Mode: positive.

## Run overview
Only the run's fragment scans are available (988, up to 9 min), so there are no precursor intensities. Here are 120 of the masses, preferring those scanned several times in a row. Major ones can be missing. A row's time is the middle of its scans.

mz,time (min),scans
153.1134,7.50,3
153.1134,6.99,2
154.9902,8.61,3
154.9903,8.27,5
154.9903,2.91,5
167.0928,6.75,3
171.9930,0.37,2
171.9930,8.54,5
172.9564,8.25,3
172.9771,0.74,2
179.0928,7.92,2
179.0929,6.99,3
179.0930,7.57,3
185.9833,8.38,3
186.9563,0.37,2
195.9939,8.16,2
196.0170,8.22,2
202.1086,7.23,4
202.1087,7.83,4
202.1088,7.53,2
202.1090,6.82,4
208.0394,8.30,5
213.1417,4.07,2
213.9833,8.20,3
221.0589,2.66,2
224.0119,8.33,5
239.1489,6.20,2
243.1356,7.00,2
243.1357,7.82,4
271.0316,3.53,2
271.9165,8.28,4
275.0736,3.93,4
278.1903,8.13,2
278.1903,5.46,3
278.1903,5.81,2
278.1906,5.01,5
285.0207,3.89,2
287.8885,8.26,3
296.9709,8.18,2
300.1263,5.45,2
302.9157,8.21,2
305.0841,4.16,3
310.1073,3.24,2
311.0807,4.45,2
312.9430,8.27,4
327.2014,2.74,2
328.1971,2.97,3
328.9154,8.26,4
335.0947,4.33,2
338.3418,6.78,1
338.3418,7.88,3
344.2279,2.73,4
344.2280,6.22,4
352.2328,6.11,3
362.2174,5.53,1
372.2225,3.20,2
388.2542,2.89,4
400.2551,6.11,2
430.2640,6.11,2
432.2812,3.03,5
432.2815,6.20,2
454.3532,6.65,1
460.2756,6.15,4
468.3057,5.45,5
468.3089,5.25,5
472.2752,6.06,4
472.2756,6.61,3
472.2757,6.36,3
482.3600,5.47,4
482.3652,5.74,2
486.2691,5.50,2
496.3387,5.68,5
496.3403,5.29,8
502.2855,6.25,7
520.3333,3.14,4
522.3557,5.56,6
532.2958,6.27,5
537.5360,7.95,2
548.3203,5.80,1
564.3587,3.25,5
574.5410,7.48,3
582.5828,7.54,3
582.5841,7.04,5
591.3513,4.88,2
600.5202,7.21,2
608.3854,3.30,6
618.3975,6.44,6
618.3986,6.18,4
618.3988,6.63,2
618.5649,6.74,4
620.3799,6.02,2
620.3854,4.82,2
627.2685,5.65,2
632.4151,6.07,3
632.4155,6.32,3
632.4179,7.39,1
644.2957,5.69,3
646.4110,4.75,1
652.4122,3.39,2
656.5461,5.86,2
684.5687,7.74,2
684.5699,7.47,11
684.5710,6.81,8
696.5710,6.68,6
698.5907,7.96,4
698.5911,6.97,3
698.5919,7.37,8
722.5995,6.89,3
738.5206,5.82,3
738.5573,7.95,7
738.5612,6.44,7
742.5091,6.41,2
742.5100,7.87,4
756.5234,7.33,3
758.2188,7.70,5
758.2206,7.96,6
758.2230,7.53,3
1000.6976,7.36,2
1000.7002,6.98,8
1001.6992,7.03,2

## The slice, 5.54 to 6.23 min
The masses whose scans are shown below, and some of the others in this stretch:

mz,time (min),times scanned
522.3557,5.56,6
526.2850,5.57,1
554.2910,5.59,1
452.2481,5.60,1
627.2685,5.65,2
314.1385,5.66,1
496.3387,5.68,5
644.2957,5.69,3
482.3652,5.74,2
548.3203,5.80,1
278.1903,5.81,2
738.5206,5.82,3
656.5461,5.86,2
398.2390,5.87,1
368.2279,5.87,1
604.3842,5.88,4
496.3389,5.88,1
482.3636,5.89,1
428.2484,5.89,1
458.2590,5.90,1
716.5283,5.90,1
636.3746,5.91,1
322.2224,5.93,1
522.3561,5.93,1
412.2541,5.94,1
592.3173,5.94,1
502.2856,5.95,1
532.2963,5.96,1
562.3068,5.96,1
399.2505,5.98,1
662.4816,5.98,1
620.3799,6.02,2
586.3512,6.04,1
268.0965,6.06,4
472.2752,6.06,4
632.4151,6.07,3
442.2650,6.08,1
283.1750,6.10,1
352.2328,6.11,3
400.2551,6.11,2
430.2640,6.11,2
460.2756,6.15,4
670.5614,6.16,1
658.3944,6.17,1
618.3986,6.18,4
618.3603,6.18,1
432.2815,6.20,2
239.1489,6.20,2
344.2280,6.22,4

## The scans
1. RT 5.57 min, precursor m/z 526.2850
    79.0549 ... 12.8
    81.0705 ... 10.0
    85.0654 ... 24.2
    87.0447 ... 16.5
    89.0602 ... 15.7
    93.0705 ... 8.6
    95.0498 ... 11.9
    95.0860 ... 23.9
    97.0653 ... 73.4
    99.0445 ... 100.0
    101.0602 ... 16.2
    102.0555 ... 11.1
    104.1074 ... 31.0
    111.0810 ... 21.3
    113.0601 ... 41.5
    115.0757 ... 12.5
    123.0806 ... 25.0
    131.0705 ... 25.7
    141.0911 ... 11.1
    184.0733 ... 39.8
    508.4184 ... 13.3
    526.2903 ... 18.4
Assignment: Candidate ion formulas, none certain: C23H44NO12+, score 0.56; C27H44NO7S+, score 0.09. Under C23H44NO12+: fragment formulas: 141.0911 C8H13O2+, 131.0705 C6H11O3+, 123.0806 C8H11O+, 115.0757 C6H11O2+, 113.0601 C6H9O2+, 111.0810 C7H11O+, 101.0602 C5H9O2+, 99.0445 C5H7O2+, 97.0653 C6H9O+, 95.0860 C7H11+, 95.0498 C6H7O+, 93.0705 C7H9+, 89.0602 C4H9O2+, 87.0447 C4H7O2+, 85.0654 C5H9O+, 81.0705 C6H9+, 79.0549 C6H7+. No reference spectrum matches.

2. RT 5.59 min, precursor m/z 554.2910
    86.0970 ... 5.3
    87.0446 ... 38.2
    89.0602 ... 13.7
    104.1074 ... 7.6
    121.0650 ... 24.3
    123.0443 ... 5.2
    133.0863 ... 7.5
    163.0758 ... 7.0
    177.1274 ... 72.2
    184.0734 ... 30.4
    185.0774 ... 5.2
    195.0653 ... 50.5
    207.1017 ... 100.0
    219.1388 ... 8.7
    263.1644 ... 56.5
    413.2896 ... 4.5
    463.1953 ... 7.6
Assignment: By mass alone: 133.0863 C6H13O3+, 123.0443 C7H7O2+, 121.0650 C8H9O+, 104.1074 C5H14NO+, 89.0602 C4H9O2+, 87.0446 C4H7O2+, 86.0970 C5H12N+. No confident formula. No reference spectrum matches.

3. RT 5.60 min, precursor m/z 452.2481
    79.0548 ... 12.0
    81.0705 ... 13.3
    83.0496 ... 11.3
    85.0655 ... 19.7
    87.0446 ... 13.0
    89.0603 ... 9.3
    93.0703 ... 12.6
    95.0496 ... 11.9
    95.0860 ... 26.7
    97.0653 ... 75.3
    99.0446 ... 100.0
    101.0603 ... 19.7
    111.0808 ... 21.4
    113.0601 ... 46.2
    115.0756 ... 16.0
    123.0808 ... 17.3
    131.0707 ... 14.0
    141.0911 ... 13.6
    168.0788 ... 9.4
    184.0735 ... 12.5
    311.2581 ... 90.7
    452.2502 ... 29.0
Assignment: C20H38NO10+; most likely C20H34O10 as [M+NH4]+. No structure assigned. A better scan would help confirm this.
Peak formulas, by exact mass:
  452.2502 precursor
  311.2581 C19H35O3+
  141.0911 C8H13O2+
  131.0707 C6H11O3+
  123.0808 C8H11O+
  115.0756 C6H11O2+
  113.0601 C6H9O2+
  111.0808 C7H11O+
  101.0603 C5H9O2+
  99.0446 C5H7O2+
  97.0653 C6H9O+
  95.0860 C7H11+
  95.0496 C6H7O+
  93.0703 C7H9+
  89.0603 C4H9O2+
  87.0446 C4H7O2+
  85.0655 C5H9O+
  83.0496 C5H7O+
  81.0705 C6H9+
  79.0548 C6H7+

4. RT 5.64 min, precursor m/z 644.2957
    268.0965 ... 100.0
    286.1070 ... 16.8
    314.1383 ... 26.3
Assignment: Composition C36H42N3O8+; not identified further. Another ion of the same compound would help confirm this.

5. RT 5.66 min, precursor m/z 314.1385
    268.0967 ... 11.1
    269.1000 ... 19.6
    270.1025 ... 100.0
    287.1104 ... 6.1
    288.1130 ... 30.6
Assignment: Composition C18H20NO4+; not identified further. Some main peaks are unassigned, so the spectrum may be mixed.

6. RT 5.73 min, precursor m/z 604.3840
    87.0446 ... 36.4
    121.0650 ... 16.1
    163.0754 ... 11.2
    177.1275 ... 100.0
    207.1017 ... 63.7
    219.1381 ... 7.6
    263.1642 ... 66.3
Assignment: Likely Cc1cc(CCC(=O)OCCOCCOCCOC(=O)CCc2cc(C)c(O)c(C(C)(C)C)c2)cc(C(C)(C)C)c1O (C34H50O8, [M+NH4]+). Likely class: Benzene and substituted derivatives.
Ranked candidates for C34H50O8 [M+NH4]+:
  Cc1cc(CCC(=O)OCCOCCOCCOC(=O)CCc2cc(C)c(O)c(C(C)(C)C)c2)cc(C(C)(C)C)c1O 85%
  not listed 15%
Peak formulas, by exact mass:
  263.1642 C16H23O3+ (*CCOC(=O)CCc1cc(C)c(O)c(C(C)(C)C)c1)
  219.1381 C14H19O2+ (*C(=O)CCc1cc(C)c(O)c(C(C)(C)C)c1)
  207.1017 C12H15O3+
  177.1275 C12H17O+ (*Cc1cc(C)c(O)c(C(C)(C)C)c1)
  163.0754 C10H11O2+
  121.0650 C8H9O+
  87.0446 C4H7O2+

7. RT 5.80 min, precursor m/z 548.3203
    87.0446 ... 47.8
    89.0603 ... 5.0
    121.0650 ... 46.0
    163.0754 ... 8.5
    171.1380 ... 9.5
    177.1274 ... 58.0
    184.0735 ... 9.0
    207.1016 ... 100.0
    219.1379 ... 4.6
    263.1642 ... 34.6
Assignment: Likely Cc1cc(CCC(=O)OCCOCCOCCOC(=O)CCc2cc(C)c(O)c(C(C)(C)C)c2)ccc1O (C30H42O8, [M+NH4]+). Likely class: Benzene and substituted derivatives.
Ranked candidates for C30H42O8 [M+NH4]+:
  Cc1cc(CCC(=O)OCCOCCOCCOC(=O)CCc2cc(C)c(O)c(C(C)(C)C)c2)ccc1O 72%
  not listed 28%
Peak formulas, by exact mass:
  263.1642 C16H23O3+ (*CCOC(=O)CCc1cc(C)c(O)c(C(C)(C)C)c1)
  219.1379 C14H19O2+ (*C(=O)CCc1cc(C)c(O)c(C(C)(C)C)c1)
  207.1016 C12H15O3+ (*CCOC(=O)CCc1ccc(O)c(C)c1)
  177.1274 C12H17O+ (*Cc1cc(C)c(O)c(C(C)(C)C)c1)
  171.1380 C10H19O2+
  163.0754 C10H11O2+ (*C(=O)CCc1ccc(O)c(C)c1)
  121.0650 C8H9O+ (*Cc1ccc(O)c(C)c1)
  87.0446 C4H7O2+

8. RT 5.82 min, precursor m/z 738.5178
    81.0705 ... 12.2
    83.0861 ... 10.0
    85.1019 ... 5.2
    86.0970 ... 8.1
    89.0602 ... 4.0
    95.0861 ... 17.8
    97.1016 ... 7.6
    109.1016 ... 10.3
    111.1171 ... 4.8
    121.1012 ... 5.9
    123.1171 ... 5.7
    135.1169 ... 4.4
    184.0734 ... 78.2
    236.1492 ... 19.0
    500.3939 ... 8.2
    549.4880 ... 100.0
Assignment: By mass alone: 123.1171 C9H15+, 121.1012 C9H13+, 109.1016 C8H13+, 97.1016 C7H13+, 95.0861 C7H11+, 86.0970 C5H12N+, 85.1019 C6H13+, 83.0861 C6H11+, 81.0705 C6H9+. Candidate ion formulas, none certain: C38H78NO8P2+, score 0.13. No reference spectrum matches.

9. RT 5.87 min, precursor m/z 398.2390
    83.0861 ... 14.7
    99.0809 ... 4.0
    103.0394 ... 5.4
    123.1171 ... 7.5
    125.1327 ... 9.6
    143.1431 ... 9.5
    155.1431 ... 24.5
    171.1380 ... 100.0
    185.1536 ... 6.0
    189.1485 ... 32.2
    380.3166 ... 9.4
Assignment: Candidate ion formulas, none certain: C17H36NO9+, score 0.70. The first would be C17H32O9 as [M+NH4]+. Under C17H36NO9+: assigned product ions: 189.1485 C10H21O3+, 185.1536 C11H21O2+, 171.1380 C10H19O2+, 155.1431 C10H19O+, 143.1431 C9H19O+, 125.1327 C9H17+, 123.1171 C9H15+, 103.0394 C4H7O3+, 99.0809 C6H11O+, 83.0861 C6H11+. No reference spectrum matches.

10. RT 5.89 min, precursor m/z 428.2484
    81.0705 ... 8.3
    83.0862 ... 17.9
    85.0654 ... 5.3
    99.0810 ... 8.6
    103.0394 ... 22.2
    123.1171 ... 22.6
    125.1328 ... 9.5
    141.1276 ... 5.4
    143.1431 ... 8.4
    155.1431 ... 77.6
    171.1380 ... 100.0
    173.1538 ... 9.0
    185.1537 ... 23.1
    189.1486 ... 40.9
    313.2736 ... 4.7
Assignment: Candidate ion formulas, none certain: C18H38NO10+, score 0.80. The first would be C18H34O10 as [M+NH4]+. Under C18H38NO10+: assigned ions: 189.1486 C10H21O3+, 185.1537 C11H21O2+, 173.1538 C10H21O2+, 171.1380 C10H19O2+, 155.1431 C10H19O+, 143.1431 C9H19O+, 141.1276 C9H17O+, 125.1328 C9H17+, 123.1171 C9H15+, 103.0394 C4H7O3+, 99.0810 C6H11O+, 85.0654 C5H9O+, 83.0862 C6H11+, 81.0705 C6H9+. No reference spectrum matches.

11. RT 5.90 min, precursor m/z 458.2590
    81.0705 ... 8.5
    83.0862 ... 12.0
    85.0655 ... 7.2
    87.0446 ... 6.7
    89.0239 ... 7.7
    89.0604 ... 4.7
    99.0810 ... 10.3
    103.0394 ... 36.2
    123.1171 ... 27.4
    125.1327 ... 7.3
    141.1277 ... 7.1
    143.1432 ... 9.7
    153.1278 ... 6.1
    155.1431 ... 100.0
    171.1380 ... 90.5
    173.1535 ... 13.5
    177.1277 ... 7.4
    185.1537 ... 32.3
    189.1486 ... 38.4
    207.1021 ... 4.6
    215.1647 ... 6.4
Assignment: Ion formula probably C19H40NO11+. This spectrum alone may not be enough to confirm it.
Peak formulas, by exact mass:
  215.1647 C12H23O3+
  207.1021 C12H15O3+
  189.1486 C10H21O3+
  185.1537 C11H21O2+
  177.1277 C12H17O+
  173.1535 C10H21O2+
  171.1380 C10H19O2+
  155.1431 C10H19O+
  153.1278 C10H17O+
  143.1432 C9H19O+
  141.1277 C9H17O+
  125.1327 C9H17+
  123.1171 C9H15+
  103.0394 C4H7O3+
  99.0810 C6H11O+
  89.0604 C4H9O2+
  89.0239 C3H5O3+
  87.0446 C4H7O2+
  85.0655 C5H9O+
  83.0862 C6H11+
  81.0705 C6H9+

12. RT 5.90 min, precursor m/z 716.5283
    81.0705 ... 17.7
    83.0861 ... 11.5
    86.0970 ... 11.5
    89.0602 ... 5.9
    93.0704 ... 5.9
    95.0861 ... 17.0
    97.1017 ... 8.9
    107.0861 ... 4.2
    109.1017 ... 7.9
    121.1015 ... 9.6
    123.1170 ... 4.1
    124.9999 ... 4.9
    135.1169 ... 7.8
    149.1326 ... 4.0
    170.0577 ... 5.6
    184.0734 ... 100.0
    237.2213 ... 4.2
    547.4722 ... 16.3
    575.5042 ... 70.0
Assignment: By mass alone: 135.1169 C10H15+, 121.1015 C9H13+, 109.1017 C8H13+, 97.1017 C7H13+, 95.0861 C7H11+, 93.0704 C7H9+, 89.0602 C4H9O2+, 86.0970 C5H12N+, 83.0861 C6H11+, 81.0705 C6H9+. No confident formula. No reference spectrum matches.

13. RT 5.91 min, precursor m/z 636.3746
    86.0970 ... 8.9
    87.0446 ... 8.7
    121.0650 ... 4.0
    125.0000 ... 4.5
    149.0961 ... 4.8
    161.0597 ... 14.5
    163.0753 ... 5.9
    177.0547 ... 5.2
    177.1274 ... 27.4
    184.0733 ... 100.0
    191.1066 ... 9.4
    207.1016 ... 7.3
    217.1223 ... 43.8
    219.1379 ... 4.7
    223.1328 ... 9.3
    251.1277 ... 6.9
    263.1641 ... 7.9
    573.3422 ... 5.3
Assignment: By mass alone: 87.0446 C4H7O2+, 86.0970 C5H12N+. No confident formula. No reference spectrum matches.

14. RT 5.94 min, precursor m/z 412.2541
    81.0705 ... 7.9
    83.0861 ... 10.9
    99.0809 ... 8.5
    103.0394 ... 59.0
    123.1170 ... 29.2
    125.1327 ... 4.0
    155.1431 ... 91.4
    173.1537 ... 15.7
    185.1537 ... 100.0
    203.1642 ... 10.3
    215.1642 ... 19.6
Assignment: C18H38NO9+; most likely C18H34O9 as [M+NH4]+. No structure assigned.
Peak formulas, by exact mass:
  215.1642 C12H23O3+
  203.1642 C11H23O3+
  185.1537 C11H21O2+
  173.1537 C10H21O2+
  155.1431 C10H19O+
  125.1327 C9H17+
  123.1170 C9H15+
  103.0394 C4H7O3+
  99.0809 C6H11O+
  83.0861 C6H11+
  81.0705 C6H9+

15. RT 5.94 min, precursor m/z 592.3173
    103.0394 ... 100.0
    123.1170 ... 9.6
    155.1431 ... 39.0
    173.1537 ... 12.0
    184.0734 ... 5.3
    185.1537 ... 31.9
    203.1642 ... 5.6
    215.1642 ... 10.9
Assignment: Ion formula probably C24H50NO15+.
Peak formulas, by exact mass:
  215.1642 C12H23O3+
  203.1642 C11H23O3+
  185.1537 C11H21O2+
  173.1537 C10H21O2+
  155.1431 C10H19O+
  123.1170 C9H15+
  103.0394 C4H7O3+

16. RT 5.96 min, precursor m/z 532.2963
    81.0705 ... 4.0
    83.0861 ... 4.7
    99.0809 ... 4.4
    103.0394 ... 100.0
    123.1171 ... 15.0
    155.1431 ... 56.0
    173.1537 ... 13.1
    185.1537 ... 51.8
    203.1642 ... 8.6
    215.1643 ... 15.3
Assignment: Candidate ion formulas, none certain: C22H46NO13+, score 0.64. The first would be C22H42O13 as [M+NH4]+. Under C22H46NO13+: assigned product ions: 215.1643 C12H23O3+, 203.1642 C11H23O3+, 185.1537 C11H21O2+, 173.1537 C10H21O2+, 155.1431 C10H19O+, 123.1171 C9H15+, 103.0394 C4H7O3+, 99.0809 C6H11O+, 83.0861 C6H11+, 81.0705 C6H9+. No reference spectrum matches.

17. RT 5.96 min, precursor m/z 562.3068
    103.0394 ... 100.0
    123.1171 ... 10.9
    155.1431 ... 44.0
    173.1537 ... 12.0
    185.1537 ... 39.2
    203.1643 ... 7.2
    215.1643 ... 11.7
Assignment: Candidate ion formulas, none certain: C23H48NO14+, score 0.52; C36H40N3O3+, score 0.13. The first would be C23H44O14 as [M+NH4]+. Under C23H48NO14+: assigned product ions: 215.1643 C12H23O3+, 203.1643 C11H23O3+, 185.1537 C11H21O2+, 173.1537 C10H21O2+, 155.1431 C10H19O+, 123.1171 C9H15+, 103.0394 C4H7O3+. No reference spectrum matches.

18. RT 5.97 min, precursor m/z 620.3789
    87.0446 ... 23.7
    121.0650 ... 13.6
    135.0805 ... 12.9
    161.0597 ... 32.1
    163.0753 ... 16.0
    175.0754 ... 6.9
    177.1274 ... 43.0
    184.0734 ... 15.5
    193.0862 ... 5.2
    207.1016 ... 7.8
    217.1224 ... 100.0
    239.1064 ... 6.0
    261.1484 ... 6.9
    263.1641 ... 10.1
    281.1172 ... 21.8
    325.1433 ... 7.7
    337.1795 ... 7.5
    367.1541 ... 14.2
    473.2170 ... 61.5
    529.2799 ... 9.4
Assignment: C34H54NO9+; most likely C34H50O9 as [M+NH4]+. No structure assigned.
Peak formulas, by exact mass:
  281.1172 C18H17O3+
  217.1224 C14H17O2+
  207.1016 C12H15O3+
  193.0862 C11H13O3+
  177.1274 C12H17O+
  175.0754 C11H11O2+
  163.0753 C10H11O2+
  161.0597 C10H9O2+
  135.0805 C9H11O+
  121.0650 C8H9O+
  87.0446 C4H7O2+

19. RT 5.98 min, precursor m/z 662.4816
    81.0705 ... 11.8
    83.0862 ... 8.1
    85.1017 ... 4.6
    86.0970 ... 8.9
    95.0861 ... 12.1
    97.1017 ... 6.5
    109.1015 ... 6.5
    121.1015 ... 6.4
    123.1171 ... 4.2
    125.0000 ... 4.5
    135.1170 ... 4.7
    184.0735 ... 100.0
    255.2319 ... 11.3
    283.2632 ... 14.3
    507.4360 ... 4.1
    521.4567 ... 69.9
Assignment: By mass alone: 121.1015 C9H13+, 109.1015 C8H13+, 97.1017 C7H13+, 95.0861 C7H11+, 86.0970 C5H12N+, 83.0862 C6H11+, 81.0705 C6H9+. No confident formula. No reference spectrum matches.

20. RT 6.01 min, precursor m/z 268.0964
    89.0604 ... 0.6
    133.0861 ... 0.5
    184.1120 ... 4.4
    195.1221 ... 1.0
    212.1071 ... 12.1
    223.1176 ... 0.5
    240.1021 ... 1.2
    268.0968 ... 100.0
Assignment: Composition C16H14NO3+; not identified further.
Peak formulas, by exact mass:
  268.0968 precursor
  240.1021 C15H14NO2+ (loss of CO)
  212.1071 C14H14NO+ (loss of C2O2)
  184.1120 C13H14N+ (loss of C3O3)

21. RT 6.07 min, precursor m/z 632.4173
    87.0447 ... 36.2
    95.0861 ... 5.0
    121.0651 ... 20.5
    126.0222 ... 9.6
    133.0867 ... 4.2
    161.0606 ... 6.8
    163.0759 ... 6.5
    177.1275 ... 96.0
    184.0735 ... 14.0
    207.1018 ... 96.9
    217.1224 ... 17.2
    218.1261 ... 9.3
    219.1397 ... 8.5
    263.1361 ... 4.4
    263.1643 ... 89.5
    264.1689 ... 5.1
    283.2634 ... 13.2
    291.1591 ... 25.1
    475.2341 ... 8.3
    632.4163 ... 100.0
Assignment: C36H58NO8+; most likely C36H54O8 as [M+NH4]+. No structure assigned.
Ranked candidates for C36H54O8 [M+NH4]+:
  Cc1cc(CCC(=O)OCCOCCCCOCCOC(=O)CCc2cc(C)c(O)c(C(C)(C)C)c2)cc(C(C)(C)C)c1O (in silico) 16%
  not listed 84%
Peak formulas, by exact mass:
  632.4163 precursor
  475.2341 C26H35O8+
  291.1591 C17H23O4+
  283.2634 C18H35O2+
  263.1643 C16H23O3+
  219.1397 C14H19O2+
  217.1224 C14H17O2+
  207.1018 C12H15O3+
  177.1275 C12H17O+
  163.0759 C10H11O2+
  161.0606 C10H9O2+
  121.0651 C8H9O+
  95.0861 C7H11+
  87.0447 C4H7O2+

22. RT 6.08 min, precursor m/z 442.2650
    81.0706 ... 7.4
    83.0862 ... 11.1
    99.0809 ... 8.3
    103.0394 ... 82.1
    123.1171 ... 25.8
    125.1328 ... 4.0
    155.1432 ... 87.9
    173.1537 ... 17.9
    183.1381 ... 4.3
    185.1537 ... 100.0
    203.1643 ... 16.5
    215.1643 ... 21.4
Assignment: C19H40NO10+; most likely C19H36O10 as [M+NH4]+. No structure assigned.
Peak formulas, by exact mass:
  215.1643 C12H23O3+
  203.1643 C11H23O3+
  185.1537 C11H21O2+
  183.1381 C11H19O2+
  173.1537 C10H21O2+
  155.1432 C10H19O+
  125.1328 C9H17+
  123.1171 C9H15+
  103.0394 C4H7O3+
  99.0809 C6H11O+
  83.0862 C6H11+
  81.0706 C6H9+

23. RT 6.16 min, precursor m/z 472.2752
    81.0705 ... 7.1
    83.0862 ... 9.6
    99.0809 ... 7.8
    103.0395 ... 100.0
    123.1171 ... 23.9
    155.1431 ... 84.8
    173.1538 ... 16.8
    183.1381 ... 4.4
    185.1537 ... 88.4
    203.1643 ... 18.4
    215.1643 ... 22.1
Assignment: C20H42NO11+; most likely C20H38O11 as [M+NH4]+. No structure assigned.
Peak formulas, by exact mass:
  215.1643 C12H23O3+
  203.1643 C11H23O3+
  185.1537 C11H21O2+
  183.1381 C11H19O2+
  173.1538 C10H21O2+
  155.1431 C10H19O+
  123.1171 C9H15+
  103.0395 C4H7O3+
  99.0809 C6H11O+
  83.0862 C6H11+
  81.0705 C6H9+

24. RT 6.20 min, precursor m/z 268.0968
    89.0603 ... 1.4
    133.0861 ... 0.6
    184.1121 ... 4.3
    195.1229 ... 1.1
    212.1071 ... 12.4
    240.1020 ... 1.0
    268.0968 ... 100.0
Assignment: Composition C16H14NO3+; not identified further.
Peak formulas, by exact mass:
  268.0968 precursor
  240.1020 C15H14NO2+ (loss of CO)
  212.1071 C14H14NO+ (loss of C2O2)
  184.1121 C13H14N+ (loss of C3O3)

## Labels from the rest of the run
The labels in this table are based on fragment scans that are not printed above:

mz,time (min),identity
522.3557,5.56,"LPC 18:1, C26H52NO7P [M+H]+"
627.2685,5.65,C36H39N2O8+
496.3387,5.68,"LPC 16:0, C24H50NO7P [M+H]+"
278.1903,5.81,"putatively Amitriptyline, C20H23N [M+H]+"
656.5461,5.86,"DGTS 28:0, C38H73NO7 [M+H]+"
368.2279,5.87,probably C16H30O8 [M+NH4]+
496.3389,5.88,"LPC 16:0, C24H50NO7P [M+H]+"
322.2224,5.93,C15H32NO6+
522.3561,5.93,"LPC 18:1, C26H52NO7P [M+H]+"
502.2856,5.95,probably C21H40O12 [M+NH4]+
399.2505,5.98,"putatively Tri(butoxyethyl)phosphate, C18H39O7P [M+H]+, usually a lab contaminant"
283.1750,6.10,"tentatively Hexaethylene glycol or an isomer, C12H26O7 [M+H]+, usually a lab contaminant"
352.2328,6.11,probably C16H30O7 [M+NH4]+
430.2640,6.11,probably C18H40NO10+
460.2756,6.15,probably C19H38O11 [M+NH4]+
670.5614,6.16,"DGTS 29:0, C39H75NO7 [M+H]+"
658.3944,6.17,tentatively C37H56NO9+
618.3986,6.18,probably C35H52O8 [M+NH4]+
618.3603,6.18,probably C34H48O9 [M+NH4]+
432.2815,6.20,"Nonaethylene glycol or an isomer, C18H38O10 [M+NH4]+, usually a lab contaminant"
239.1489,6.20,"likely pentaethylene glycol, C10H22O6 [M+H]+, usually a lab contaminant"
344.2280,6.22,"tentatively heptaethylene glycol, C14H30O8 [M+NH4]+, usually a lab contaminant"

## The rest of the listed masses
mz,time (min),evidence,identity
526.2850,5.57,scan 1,unassigned
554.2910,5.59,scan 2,unassigned
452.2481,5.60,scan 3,probably C20H34O10 [M+NH4]+
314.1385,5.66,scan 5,probably C18H20NO4+ (the spectrum may be mixed)
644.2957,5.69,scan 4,probably C36H42N3O8+
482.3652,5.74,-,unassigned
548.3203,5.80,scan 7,"likely Cc1cc(CCC(=O)OCCOCCOCCOC(=O)CCc2cc(C)c(O)c(C(C)(C)C)c2)ccc1O, C30H42O8 [M+NH4]+, usually a lab contaminant"
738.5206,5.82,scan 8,unassigned
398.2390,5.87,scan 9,unassigned
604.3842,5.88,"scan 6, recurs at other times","likely Cc1cc(CCC(=O)OCCOCCOCCOC(=O)CCc2cc(C)c(O)c(C(C)(C)C)c2)cc(C(C)(C)C)c1O, C34H50O8 [M+NH4]+, usually a lab contaminant (perhaps background, or a peak's tail)"
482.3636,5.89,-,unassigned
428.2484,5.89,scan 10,unassigned
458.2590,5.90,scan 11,tentatively C19H40NO11+
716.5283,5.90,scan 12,unassigned
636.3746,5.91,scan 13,unassigned
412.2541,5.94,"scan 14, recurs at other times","probably C18H34O9 [M+NH4]+ (perhaps background, or a peak's tail)"
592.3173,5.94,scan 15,tentatively C24H50NO15+
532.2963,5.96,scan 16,unassigned
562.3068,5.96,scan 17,unassigned
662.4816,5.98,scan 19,unassigned
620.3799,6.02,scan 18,probably C34H50O9 [M+NH4]+
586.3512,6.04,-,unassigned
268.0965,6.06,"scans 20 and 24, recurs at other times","C16H14NO3+ (perhaps background, or a peak's tail)"
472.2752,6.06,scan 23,probably C20H38O11 [M+NH4]+
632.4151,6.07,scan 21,probably C36H54O8 [M+NH4]+
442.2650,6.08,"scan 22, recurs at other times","probably C19H36O10 [M+NH4]+ (perhaps background, or a peak's tail)"
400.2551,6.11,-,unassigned